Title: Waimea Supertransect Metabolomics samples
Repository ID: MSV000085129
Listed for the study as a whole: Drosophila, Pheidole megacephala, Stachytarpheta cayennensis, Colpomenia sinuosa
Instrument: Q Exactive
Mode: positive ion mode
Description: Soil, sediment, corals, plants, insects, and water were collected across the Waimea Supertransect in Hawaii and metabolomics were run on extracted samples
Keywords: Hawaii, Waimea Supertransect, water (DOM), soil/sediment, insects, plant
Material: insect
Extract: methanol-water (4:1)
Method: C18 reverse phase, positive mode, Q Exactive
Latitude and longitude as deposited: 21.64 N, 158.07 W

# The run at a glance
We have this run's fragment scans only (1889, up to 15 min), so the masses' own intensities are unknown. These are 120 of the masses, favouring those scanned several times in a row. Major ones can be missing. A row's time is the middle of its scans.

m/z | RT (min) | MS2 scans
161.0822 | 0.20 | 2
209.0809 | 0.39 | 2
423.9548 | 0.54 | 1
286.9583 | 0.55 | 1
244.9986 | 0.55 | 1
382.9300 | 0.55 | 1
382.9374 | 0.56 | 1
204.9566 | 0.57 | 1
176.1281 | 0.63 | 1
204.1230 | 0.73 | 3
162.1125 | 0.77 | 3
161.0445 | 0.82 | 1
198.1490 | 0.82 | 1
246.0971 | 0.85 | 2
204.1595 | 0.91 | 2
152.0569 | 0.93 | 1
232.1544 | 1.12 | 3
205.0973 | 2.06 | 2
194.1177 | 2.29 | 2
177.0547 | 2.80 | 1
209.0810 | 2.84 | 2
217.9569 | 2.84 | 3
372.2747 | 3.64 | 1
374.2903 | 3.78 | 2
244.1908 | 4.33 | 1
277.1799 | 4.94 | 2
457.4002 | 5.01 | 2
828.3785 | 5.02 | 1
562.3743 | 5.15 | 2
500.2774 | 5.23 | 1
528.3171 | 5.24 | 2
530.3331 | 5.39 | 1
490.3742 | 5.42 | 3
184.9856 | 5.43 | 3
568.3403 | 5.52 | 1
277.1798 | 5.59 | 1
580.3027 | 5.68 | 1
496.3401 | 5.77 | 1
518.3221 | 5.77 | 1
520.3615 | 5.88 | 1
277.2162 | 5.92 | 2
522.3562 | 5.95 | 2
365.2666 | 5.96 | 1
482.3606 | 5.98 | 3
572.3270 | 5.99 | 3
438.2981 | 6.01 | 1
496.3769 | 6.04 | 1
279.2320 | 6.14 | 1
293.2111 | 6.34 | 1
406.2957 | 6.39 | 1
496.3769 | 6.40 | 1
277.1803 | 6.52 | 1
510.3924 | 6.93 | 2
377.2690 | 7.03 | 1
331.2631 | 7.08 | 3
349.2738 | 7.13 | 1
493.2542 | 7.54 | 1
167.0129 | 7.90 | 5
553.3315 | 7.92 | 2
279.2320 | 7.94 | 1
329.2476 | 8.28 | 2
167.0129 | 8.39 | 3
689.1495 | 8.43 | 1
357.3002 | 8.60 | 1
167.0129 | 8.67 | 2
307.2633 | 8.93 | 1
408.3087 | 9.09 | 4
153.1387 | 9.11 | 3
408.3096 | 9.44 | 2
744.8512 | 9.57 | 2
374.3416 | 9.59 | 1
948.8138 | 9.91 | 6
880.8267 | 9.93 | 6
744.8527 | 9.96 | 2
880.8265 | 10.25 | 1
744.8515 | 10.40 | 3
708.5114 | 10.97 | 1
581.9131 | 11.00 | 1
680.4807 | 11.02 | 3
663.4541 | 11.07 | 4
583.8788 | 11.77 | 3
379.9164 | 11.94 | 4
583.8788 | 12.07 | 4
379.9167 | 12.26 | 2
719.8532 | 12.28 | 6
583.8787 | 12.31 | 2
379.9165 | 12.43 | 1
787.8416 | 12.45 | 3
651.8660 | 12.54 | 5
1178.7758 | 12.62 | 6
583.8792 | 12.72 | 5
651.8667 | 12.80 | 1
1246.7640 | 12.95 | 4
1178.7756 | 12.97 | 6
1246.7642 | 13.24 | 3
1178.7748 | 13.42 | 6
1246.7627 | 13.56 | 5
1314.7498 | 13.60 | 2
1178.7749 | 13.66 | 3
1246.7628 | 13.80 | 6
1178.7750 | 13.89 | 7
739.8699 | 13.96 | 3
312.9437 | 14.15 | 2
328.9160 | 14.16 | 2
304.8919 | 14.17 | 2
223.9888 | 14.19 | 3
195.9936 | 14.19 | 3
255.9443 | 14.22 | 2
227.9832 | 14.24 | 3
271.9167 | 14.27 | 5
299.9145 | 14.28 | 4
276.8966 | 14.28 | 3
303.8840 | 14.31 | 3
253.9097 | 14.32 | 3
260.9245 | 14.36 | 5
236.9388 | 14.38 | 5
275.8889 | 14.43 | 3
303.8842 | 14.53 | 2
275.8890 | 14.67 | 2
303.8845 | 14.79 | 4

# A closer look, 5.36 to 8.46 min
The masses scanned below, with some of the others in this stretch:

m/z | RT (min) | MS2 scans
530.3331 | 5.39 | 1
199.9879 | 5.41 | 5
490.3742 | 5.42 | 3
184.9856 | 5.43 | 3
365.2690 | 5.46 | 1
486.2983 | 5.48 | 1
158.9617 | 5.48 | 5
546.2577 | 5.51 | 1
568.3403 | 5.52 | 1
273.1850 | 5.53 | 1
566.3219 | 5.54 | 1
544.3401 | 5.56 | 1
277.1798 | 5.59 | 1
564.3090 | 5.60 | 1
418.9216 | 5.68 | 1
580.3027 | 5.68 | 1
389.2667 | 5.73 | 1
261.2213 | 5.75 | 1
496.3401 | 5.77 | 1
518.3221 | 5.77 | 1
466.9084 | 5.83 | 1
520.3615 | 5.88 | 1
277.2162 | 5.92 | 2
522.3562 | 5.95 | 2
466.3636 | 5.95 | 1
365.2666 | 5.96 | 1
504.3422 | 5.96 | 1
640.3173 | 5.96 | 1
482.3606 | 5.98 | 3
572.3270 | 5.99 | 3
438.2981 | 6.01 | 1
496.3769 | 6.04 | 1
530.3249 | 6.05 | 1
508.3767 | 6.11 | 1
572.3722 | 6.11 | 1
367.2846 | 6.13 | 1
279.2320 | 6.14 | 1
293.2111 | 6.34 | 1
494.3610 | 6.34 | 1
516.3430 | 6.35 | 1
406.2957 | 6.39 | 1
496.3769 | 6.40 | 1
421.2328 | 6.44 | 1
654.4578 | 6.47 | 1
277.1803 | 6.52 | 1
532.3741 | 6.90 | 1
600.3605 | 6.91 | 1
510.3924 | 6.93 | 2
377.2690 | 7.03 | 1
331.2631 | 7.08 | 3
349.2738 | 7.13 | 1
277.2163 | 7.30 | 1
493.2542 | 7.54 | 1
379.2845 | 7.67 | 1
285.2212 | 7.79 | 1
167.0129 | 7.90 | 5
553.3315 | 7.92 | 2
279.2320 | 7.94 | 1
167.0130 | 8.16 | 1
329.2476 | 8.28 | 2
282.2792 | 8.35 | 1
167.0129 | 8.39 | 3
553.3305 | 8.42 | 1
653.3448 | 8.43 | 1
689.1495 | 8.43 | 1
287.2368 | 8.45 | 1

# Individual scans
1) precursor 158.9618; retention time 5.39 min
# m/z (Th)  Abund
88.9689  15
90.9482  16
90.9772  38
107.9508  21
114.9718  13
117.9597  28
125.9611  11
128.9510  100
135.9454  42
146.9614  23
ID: Likely salt cluster ion.

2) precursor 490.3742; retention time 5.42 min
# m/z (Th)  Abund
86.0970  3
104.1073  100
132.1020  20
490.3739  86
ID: Likely LDGCC 16:0, CCCCCCCCCCCCCCCC(=O)OCC(O)COC(OCC[N+](C)(C)C)C(=O)[O-] or a close isomer (C26H51NO7, [M+H]+).
Fragment ions: m/z 490.3739 C26H52NO7+ (precursor) | m/z 132.1020 C6H14NO2+ | m/z 104.1073 C5H14NO+

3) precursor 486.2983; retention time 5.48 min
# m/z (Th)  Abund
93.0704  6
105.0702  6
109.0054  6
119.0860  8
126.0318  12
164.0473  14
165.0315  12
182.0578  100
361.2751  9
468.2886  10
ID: C25H45NO6P+ fits the precursor's mass; [M+H]+ of C25H44NO6P. Structure not assigned.
Fragment ions: m/z 468.2886 C25H43NO5P+ (loss of H2O) | m/z 361.2751 C23H37O3+ | m/z 182.0578 C5H13NO4P+ | m/z 165.0315 C5H10O4P+ | m/z 164.0473 C5H11NO3P+ | m/z 126.0318 C2H9NO3P+ | m/z 119.0860 C9H11+ | m/z 109.0054 C2H6O3P+ | m/z 105.0702 C8H9+ | m/z 93.0704 C7H9+

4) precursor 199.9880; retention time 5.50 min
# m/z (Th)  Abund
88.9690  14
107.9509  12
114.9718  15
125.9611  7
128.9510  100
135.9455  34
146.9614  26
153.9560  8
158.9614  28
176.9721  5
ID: Likely inorganic or metal-containing ion.

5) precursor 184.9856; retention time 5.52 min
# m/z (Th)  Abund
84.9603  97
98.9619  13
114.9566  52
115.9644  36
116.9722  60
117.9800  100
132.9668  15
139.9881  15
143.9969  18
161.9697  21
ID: Likely inorganic or metal-containing ion.

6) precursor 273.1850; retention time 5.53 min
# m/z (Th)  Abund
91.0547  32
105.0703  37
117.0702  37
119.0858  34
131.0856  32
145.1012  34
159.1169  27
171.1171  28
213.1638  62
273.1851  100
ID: Ion formula C18H25O2+; adduct and structure open.
Fragment ions: m/z 273.1851 C18H25O2+ (precursor) | m/z 213.1638 C16H21+ (loss of C2H4O2) | m/z 171.1171 C13H15+ | m/z 159.1169 C12H15+ | m/z 145.1012 C11H13+ | m/z 131.0856 C10H11+ | m/z 119.0858 C9H11+ | m/z 117.0702 C9H9+ | m/z 105.0703 C8H9+ | m/z 91.0547 C7H7+

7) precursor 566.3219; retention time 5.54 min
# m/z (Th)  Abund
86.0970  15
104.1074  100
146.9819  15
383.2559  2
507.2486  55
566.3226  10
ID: A weak lead: LPC 20:4, C28H50NO7P, [M+Na]+.
Fragment ions: m/z 566.3226 C28H50NNaO7P+ (precursor) | m/z 507.2486 C25H41NaO7P+ (loss of C3H9N) | m/z 146.9819 C2H5NaO4P+ | m/z 104.1074 C5H14NO+ | m/z 86.0970 C5H12N+

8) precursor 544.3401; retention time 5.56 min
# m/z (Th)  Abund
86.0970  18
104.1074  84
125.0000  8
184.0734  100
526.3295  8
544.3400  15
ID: Comes out with scan 7, and together they fit one molecule, C28H50NO7P, as [M+Na]+ there and [M+H]+ here. Lipid: LPC 20:4 (C28H50NO7P, [M+H]+).
Fragment ions: m/z 544.3400 C28H51NO7P+ (precursor) | m/z 526.3295 C28H49NO6P+ (loss of H2O) | m/z 184.0734 C5H15NO4P+ | m/z 125.0000 C2H6O4P+ | m/z 104.1074 C5H14NO+ | m/z 86.0970 C5H12N+

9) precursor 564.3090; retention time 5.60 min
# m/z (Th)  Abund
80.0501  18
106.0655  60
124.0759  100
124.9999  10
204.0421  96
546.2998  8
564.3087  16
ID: Formula C30H46NO7P ([M+H]+), rings plus double bonds: 9. No structure assigned.
Fragment ions: m/z 564.3087 C30H47NO7P+ (precursor) | m/z 546.2998 C30H45NO6P+ (loss of H2O) | m/z 204.0421 C7H11NO4P+ | m/z 124.9999 C2H6O4P+ | m/z 124.0759 C7H10NO+ | m/z 106.0655 C7H8N+ | m/z 80.0501 C5H6N+

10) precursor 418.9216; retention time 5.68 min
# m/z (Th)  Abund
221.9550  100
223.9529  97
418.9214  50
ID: Likely inorganic or metal-containing ion.

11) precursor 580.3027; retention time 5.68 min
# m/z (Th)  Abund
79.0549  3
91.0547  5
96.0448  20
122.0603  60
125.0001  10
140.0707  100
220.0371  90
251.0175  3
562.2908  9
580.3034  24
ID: Ranked ion formulas (unconfirmed): C23H52NO11P2+, score 0.08.

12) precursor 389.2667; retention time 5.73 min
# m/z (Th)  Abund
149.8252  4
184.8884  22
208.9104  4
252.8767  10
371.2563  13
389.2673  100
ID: Tentative composition C22H38NaO4+. This ion alone may not settle the call.

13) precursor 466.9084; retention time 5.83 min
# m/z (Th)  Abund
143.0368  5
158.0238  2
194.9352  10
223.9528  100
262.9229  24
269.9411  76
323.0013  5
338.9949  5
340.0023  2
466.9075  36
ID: Likely inorganic or metal-containing ion.

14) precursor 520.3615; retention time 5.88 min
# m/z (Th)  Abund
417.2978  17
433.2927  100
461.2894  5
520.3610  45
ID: Tentative composition C28H51NNaO6+. A better scan would help confirm this.
Fragment ions: m/z 520.3610 C28H51NNaO6+ (precursor) | m/z 461.2894 C25H42NaO6+ (loss of C3H9N) | m/z 433.2927 C24H42NaO5+ (loss of C4H9NO) | m/z 417.2978 C24H42NaO4+

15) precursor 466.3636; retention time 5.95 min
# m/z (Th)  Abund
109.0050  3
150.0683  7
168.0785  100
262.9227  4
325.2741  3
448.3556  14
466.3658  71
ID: Tentative composition C24H53NO5P+.
Fragment ions: m/z 466.3658 C24H53NO5P+ (precursor) | m/z 448.3556 C24H51NO4P+ (loss of H2O) | m/z 168.0785 C5H15NO3P+

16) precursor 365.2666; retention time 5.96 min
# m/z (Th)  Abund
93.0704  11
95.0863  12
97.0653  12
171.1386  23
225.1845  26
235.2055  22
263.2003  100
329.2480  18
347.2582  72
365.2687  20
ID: No confident match or formula.

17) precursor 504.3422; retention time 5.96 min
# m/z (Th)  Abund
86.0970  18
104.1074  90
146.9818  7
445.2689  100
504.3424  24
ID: A weak lead: LPC O-16:0, C24H52NO6P, [M+Na]+.
Fragment ions: m/z 504.3424 C24H52NNaO6P+ (precursor) | m/z 445.2689 C21H43NaO6P+ (loss of C3H9N) | m/z 146.9818 C2H5NaO4P+ | m/z 104.1074 C5H14NO+ | m/z 86.0970 C5H12N+

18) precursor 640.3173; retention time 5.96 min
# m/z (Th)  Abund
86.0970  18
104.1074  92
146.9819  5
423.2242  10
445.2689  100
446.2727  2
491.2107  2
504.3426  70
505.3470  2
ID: No annotation.

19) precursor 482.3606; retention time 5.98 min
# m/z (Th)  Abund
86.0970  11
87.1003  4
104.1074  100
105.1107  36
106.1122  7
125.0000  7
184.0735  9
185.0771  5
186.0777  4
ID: Comes out with scan 17, and together they fit one molecule, C24H52NO6P, as [M+Na]+ there and [M+H]+ here. C24H52NO6P, seen as [M+H]+: LPC O-16:0.
Fragment ions: m/z 184.0735 C5H15NO4P+ | m/z 125.0000 C2H6O4P+ | m/z 104.1074 C5H14NO+ | m/z 86.0970 C5H12N+

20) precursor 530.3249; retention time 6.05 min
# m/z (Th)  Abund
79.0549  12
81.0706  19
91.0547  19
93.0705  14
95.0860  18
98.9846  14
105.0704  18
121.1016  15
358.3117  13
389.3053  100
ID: LPE 22:4, C27H48NO7P, [M+H]+; lysophosphatidylethanolamine by its class-specific fragments.
Fragment ions: m/z 389.3053 C25H41O3+ | m/z 358.3117 C24H40NO+ | m/z 121.1016 C9H13+ | m/z 105.0704 C8H9+ | m/z 98.9846 H4O4P+ | m/z 95.0860 C7H11+ | m/z 93.0705 C7H9+ | m/z 91.0547 C7H7+ | m/z 81.0706 C6H9+ | m/z 79.0549 C6H7+

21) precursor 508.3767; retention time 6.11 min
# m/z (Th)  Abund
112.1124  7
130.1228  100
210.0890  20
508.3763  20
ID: Tentative composition C26H55NO6P+.
Fragment ions: m/z 508.3763 C26H55NO6P+ (precursor) | m/z 210.0890 C7H17NO4P+ | m/z 130.1228 C7H16NO+ | m/z 112.1124 C7H14N+

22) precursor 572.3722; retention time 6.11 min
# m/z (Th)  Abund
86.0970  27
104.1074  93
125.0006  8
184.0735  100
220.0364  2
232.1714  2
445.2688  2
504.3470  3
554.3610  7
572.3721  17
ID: Fragments are those of a lysophosphatidylcholine. Mass fits LPC 22:4, C30H54NO7P, as [M+H]+.
Fragment ions: m/z 572.3721 C30H55NO7P+ (precursor) | m/z 554.3610 C30H53NO6P+ (loss of H2O) | m/z 184.0735 C5H15NO4P+ | m/z 125.0006 C2H6O4P+ | m/z 104.1074 C5H14NO+ | m/z 86.0970 C5H12N+

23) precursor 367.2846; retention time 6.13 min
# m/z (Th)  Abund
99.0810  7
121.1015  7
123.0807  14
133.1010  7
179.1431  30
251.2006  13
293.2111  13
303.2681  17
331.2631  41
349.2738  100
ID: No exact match. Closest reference: FA 18:2;O ([M+H]+ 297.2424), shifted by +70.0419 (+C4H6O). So [M+H]+ of C22H38O4. The scaffold is a hypothesis.
Fragment ions: m/z 349.2738 C22H37O3+ (loss of H2O) | m/z 331.2631 C22H35O2+ (loss of 2 H2O) | m/z 303.2681 C21H35O+ (loss of CH2O2 + H2O) | m/z 293.2111 C18H29O3+ (loss of C4H10O) | m/z 251.2006 C16H27O2+ | m/z 179.1431 C12H19O+ | m/z 133.1010 C10H13+ | m/z 121.1015 C9H13+ | m/z 99.0810 C6H11O+

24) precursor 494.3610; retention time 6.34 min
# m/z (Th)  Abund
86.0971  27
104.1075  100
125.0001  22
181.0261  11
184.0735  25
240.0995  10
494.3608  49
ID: [M+H]+ of LPC O-17:1, C25H52NO6P.
Fragment ions: m/z 494.3608 C25H53NO6P+ (precursor) | m/z 240.0995 C8H19NO5P+ | m/z 184.0735 C5H15NO4P+ | m/z 181.0261 C5H10O5P+ | m/z 125.0001 C2H6O4P+ | m/z 104.1075 C5H14NO+ | m/z 86.0971 C5H12N+

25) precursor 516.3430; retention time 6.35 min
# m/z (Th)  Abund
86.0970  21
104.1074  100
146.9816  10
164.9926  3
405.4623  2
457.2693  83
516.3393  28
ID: Comes out with scan 24, and together they fit one molecule, C25H52NO6P, as [M+H]+ there and [M+Na]+ here. That would make the ion C25H52NNaO6P+.
Fragment ions: m/z 516.3393 C25H52NNaO6P+ (precursor) | m/z 457.2693 C22H43NaO6P+ (loss of C3H9N) | m/z 146.9816 C2H5NaO4P+ | m/z 104.1074 C5H14NO+ | m/z 86.0970 C5H12N+

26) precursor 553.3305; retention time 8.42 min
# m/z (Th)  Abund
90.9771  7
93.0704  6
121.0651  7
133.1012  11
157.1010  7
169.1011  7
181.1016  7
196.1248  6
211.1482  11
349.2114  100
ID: Not annotated.

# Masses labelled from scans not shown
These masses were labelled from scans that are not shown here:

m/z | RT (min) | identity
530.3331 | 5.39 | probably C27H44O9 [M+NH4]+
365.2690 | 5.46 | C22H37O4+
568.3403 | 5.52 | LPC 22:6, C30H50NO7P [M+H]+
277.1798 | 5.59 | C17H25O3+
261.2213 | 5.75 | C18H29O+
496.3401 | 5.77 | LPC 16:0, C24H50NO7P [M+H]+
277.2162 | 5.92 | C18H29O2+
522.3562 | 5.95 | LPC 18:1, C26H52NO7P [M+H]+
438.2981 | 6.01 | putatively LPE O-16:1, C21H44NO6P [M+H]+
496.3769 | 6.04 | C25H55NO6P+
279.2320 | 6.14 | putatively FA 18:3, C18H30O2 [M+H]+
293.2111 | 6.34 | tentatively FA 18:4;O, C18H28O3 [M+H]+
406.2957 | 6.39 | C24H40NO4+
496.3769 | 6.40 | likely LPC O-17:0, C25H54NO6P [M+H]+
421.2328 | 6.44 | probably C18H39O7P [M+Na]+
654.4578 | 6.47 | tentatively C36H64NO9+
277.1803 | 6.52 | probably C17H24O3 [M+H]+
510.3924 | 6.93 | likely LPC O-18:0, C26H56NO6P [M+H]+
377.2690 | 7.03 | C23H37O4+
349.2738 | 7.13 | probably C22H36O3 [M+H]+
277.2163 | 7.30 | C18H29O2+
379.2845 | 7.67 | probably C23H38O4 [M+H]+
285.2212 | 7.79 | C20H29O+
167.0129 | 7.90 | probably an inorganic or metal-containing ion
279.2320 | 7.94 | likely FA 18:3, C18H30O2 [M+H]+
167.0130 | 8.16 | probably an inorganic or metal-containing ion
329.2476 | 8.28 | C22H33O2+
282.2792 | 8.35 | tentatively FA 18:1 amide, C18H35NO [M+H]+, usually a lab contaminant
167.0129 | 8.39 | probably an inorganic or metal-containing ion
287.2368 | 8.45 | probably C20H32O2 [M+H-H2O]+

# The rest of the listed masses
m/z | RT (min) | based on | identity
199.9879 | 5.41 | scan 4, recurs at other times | probably an inorganic or metal-containing ion (perhaps background, or a peak's tail)
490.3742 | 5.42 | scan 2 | likely LDGCC 16:0 or an isomer, C26H51NO7 [M+H]+
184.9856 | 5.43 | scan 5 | probably an inorganic or metal-containing ion
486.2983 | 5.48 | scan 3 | probably C25H44NO6P [M+H]+
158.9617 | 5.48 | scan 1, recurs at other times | probably a salt cluster ion (perhaps background, or a peak's tail)
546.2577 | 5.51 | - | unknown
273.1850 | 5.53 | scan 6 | C18H25O2+
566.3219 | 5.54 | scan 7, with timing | probably [M+Na]+ of the molecule that gives 544.3401 (LPC 20:4)
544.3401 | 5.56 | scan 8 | LPC 20:4, C28H50NO7P [M+H]+
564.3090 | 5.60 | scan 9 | probably C30H46NO7P [M+H]+
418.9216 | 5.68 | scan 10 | probably an inorganic or metal-containing ion
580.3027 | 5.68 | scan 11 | unknown
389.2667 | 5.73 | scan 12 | tentatively C22H38NaO4+
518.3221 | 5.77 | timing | probably [M+Na]+ of the molecule that gives 496.3401 (LPC 16:0)
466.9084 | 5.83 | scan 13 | probably an inorganic or metal-containing ion
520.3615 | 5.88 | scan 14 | tentatively C28H51NNaO6+
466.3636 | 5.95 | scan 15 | tentatively C24H53NO5P+
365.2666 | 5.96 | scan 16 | unknown
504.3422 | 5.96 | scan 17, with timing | probably [M+Na]+ of the molecule that gives 482.3606 (putatively LPC O-16:0)
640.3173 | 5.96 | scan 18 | unknown
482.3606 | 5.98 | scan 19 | putatively LPC O-16:0, C24H52NO6P [M+H]+
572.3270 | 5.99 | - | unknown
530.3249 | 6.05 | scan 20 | LPE 22:4, C27H48NO7P [M+H]+
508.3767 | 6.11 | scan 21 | tentatively C26H55NO6P+
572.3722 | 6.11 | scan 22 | LPC 22:4, C30H54NO7P [M+H]+
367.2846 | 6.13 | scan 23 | probably C22H38O4 [M+H]+
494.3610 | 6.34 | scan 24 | LPC O-17:1, C25H52NO6P [M+H]+
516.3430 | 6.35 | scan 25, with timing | probably [M+Na]+ of the molecule that gives 494.3610 (LPC O-17:1)
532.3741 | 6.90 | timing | probably [M+Na]+ of the molecule that gives 510.3924 (likely LPC O-18:0)
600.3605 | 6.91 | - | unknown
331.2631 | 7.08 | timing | probably [M+H-H2O]+ of the molecule that gives 349.2738 (C22H36O3)
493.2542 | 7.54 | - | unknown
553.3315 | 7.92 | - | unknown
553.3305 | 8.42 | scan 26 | unknown
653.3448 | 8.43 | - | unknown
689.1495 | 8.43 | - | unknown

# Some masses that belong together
- At 5.56 min, 2 masses probably come from one molecule, LPC 20:4 (C28H50NO7P): 544.3401 [M+H]+ and 566.3219 [M+Na]+.
- At 5.77 min, 2 masses probably come from one molecule, LPC 16:0 (C24H50NO7P): 496.3401 [M+H]+ and 518.3221 [M+Na]+.
- At 5.98 min, 2 masses probably come from one molecule, putatively LPC O-16:0 (C24H52NO6P): 482.3606 [M+H]+ and 504.3422 [M+Na]+.
- At 6.34 min, 2 masses probably come from one molecule, LPC O-17:1 (C25H52NO6P): 494.3610 [M+H]+ and 516.3430 [M+Na]+.
- At 6.93 min, 2 masses probably come from one molecule, likely LPC O-18:0 (C26H56NO6P): 510.3924 [M+H]+ and 532.3741 [M+Na]+.
- At 7.13 min, 2 masses probably come from one molecule, C22H36O3: 349.2738 [M+H]+ and 331.2631 [M+H-H2O]+.